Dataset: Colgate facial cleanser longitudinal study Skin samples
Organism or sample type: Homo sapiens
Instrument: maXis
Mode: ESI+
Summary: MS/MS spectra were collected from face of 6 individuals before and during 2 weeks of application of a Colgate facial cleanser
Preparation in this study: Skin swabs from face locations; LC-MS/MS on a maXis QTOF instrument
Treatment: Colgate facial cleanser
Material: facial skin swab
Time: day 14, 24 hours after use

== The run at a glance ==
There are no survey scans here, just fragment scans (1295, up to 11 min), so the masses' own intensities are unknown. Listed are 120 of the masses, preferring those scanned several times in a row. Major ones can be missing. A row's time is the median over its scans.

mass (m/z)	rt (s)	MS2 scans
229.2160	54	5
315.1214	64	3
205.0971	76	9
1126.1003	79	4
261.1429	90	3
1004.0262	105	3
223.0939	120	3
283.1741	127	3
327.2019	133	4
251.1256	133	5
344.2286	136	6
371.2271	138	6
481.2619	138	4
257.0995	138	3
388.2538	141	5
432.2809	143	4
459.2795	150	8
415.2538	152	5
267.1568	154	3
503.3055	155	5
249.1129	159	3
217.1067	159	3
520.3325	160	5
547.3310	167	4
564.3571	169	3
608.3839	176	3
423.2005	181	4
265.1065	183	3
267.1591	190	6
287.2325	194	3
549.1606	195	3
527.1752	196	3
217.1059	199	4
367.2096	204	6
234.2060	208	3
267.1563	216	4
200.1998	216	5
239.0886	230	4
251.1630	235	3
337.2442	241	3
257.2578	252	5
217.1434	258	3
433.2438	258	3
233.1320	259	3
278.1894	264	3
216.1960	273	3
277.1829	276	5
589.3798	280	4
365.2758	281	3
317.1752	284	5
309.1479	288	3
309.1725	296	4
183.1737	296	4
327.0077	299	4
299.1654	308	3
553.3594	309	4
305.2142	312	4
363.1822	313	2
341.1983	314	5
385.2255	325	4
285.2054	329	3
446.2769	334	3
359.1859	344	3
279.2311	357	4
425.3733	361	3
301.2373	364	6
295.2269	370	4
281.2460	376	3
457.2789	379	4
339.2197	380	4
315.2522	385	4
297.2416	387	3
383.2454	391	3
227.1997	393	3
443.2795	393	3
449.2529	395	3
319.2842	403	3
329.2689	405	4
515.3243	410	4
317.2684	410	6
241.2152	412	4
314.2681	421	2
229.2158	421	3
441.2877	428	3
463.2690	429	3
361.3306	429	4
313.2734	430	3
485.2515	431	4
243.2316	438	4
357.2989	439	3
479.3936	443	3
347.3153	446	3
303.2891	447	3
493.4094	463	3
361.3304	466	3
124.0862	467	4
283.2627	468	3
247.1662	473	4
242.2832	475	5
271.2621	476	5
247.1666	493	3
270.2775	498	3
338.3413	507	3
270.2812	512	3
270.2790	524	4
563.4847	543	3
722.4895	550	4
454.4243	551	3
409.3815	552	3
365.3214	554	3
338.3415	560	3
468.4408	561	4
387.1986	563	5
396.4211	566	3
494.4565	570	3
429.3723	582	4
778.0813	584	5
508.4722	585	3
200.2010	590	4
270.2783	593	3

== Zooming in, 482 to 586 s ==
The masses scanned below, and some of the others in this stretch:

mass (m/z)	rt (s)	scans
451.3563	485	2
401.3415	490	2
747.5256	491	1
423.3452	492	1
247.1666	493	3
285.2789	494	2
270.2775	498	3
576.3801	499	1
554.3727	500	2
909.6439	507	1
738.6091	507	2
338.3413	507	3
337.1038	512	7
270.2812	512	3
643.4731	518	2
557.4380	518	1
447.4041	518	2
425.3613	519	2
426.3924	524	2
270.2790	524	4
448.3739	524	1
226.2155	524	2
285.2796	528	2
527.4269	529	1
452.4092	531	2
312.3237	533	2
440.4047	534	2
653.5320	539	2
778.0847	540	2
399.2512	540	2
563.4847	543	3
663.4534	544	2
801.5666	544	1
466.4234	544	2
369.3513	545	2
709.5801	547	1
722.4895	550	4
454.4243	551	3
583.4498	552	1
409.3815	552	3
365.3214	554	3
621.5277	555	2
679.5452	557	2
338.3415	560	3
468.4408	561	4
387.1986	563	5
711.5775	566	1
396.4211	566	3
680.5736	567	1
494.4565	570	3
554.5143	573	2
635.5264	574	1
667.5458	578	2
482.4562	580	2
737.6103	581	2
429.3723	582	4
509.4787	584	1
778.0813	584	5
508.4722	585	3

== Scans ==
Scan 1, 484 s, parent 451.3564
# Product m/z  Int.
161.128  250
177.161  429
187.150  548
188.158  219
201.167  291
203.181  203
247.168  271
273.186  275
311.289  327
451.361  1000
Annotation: Not annotated.

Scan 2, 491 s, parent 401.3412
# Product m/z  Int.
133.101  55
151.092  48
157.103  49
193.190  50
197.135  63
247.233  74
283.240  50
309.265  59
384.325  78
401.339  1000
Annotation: Ion C27H45O2+, likely [M+H]+ of C27H44O2; structure open.

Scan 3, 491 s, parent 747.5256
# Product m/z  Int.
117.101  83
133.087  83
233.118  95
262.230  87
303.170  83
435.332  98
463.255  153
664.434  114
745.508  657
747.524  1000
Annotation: Tentative composition C38H76NaO12+. A better scan would help confirm this.

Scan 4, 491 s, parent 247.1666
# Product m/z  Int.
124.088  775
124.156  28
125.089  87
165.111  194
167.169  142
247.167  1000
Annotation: Tentative composition C12H19N6+. A better scan would help confirm this.
Peaks: 124.088 C6H10N3+; 247.167 C12H19N6+ precursor

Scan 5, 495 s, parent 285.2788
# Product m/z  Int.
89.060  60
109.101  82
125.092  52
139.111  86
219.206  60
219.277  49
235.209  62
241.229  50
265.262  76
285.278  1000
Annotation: Ion C18H37O2+, likely [M+H]+ of C18H36O2; structure open.

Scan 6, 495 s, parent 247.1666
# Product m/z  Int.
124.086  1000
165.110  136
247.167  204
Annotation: Tentative composition C12H19N6+.
Peaks: 124.086 C6H10N3+; 247.167 C12H19N6+ precursor

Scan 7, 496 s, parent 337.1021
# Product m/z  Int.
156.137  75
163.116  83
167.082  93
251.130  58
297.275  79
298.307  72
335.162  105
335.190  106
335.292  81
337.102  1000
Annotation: Tentative composition C18H18NaO5+. A better scan would help confirm this.

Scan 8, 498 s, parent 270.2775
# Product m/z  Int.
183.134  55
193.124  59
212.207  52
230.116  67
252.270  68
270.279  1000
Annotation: Tentative composition C17H36NO+.

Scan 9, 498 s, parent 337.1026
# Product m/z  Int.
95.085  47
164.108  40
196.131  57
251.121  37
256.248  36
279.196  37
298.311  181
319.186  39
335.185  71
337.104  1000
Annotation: Tentative composition C18H18NaO5+. A better scan would help confirm this.

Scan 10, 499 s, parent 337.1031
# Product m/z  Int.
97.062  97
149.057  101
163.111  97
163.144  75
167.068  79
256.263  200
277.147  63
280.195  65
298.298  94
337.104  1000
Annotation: Tentative composition C18H18NaO5+. A better scan would help confirm this.

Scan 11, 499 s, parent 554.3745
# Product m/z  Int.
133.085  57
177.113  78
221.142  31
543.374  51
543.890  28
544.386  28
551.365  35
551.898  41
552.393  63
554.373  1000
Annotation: Not annotated.

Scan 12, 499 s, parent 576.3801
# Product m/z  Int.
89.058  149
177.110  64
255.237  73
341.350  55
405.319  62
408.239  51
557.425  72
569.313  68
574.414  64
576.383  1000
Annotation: Small ions: 89.058 C4H9O2+. Commonly read as 89.058 (polyethylene glycol unit), though other structures fit.

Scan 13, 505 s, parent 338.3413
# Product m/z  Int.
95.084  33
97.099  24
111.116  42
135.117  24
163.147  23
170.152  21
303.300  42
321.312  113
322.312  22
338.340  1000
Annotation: A weak lead: FA 22:1 amide, C22H43NO, [M+H]+.
Peaks: 111.116 C8H15+; 135.117 C10H15+; 163.147 C12H19+; 170.152 C10H20NO+; 321.312 C22H41O+ (loss of NH3); 322.312 C21H40NO+ (loss of CH4); 338.340 C22H44NO+ precursor

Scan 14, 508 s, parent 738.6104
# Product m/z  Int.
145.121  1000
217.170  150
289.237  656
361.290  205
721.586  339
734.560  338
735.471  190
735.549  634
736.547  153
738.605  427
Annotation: Tentative composition C40H84NO10+. This ion alone may not settle the call.
Peaks: 145.121 C8H17O2+; 289.237 C16H33O4+; 361.290 C27H37+; 721.586 C40H81O10+ (loss of NH3); 738.605 C40H84NO10+ precursor

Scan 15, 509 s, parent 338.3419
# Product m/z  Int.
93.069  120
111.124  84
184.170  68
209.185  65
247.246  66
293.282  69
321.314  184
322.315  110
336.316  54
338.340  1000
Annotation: Ion C22H44NO+, likely [M+H]+ of C22H43NO; structure open.

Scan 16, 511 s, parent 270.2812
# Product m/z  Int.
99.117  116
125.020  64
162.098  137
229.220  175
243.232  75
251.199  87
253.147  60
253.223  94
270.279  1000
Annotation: Tentative composition C17H36NO+. A better scan would help confirm this.

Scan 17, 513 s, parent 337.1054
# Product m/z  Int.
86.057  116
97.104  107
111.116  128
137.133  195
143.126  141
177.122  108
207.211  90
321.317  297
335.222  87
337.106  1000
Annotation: Tentative composition C18H18NaO5+. A better scan would help confirm this.

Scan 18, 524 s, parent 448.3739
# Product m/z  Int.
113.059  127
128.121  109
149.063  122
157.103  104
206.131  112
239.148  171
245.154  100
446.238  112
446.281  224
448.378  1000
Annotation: The ion is C26H51NNaO3+. This ion alone may not settle the call.

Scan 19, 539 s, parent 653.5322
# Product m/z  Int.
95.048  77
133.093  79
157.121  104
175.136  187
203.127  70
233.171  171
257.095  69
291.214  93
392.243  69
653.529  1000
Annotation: No annotation.

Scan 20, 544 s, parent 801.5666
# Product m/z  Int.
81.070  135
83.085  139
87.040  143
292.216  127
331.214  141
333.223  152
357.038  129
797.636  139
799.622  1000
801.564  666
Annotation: Tentative composition C42H82NaO12+. A better scan would help confirm this.

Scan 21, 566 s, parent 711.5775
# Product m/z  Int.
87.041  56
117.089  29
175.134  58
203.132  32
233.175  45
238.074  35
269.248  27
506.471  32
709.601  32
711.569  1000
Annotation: Unassigned.

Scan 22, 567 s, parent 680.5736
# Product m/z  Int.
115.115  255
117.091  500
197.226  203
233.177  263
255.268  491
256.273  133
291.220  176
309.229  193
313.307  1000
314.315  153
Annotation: Unknown.

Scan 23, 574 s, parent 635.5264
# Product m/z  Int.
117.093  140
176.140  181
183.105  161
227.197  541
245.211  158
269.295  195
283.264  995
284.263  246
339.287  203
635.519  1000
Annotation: No annotation.

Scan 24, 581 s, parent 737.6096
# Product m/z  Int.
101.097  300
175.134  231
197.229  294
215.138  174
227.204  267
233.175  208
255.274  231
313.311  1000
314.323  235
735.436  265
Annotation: Small ions: 101.097 C6H13O+.

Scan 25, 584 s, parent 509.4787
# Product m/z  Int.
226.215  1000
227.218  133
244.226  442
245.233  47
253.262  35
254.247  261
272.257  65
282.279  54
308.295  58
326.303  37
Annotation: Tentative composition C32H62NO3+. What was isolated is the M+1 isotope of that ion.

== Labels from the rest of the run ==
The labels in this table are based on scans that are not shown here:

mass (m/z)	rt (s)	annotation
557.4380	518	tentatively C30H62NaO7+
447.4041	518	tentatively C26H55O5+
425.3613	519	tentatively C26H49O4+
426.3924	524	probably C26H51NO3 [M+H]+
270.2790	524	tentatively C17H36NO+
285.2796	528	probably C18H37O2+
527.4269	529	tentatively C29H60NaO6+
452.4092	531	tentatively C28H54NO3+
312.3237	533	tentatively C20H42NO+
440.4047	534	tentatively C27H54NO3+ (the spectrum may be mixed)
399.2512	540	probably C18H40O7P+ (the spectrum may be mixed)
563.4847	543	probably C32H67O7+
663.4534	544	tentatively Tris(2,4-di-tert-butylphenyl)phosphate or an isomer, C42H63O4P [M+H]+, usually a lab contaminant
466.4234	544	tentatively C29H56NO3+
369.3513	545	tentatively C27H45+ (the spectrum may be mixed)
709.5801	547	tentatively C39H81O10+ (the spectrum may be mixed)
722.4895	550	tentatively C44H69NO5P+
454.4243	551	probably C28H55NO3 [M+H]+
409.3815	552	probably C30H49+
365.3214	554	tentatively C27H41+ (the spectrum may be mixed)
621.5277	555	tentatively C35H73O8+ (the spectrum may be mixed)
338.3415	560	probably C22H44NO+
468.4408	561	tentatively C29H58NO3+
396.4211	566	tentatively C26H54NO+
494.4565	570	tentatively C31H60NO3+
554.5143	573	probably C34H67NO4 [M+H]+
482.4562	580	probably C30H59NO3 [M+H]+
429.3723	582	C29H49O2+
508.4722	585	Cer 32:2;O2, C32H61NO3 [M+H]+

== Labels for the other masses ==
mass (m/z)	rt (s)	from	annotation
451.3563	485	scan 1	unknown
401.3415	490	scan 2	probably C27H44O2 [M+H]+
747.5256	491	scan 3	tentatively C38H76NaO12+
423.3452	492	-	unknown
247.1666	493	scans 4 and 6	tentatively C12H19N6+
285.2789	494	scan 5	probably C18H36O2 [M+H]+
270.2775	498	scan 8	tentatively C17H36NO+
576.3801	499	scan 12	unknown
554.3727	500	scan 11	unknown
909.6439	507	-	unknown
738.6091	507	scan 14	tentatively C40H84NO10+
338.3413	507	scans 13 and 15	tentatively FA 22:1 amide, C22H43NO [M+H]+, usually a lab contaminant
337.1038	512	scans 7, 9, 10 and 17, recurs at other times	tentatively C18H18NaO5+ (perhaps background, or a peak's tail)
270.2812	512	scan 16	tentatively C17H36NO+
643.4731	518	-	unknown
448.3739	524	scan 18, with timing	probably [M+Na]+ of the molecule that gives 426.3924 (C26H51NO3)
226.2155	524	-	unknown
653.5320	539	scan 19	unknown
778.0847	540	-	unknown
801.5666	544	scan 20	tentatively C42H82NaO12+
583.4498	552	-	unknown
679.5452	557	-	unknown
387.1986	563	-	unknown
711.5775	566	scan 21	unknown
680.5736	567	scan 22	unknown
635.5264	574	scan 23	unknown
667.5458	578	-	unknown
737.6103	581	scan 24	unknown
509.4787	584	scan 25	perhaps an isotope peak of C32H62NO3+
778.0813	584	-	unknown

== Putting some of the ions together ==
- At 524 s, 2 masses probably come from one molecule, C26H51NO3: 426.3924 [M+H]+ and 448.3739 [M+Na]+.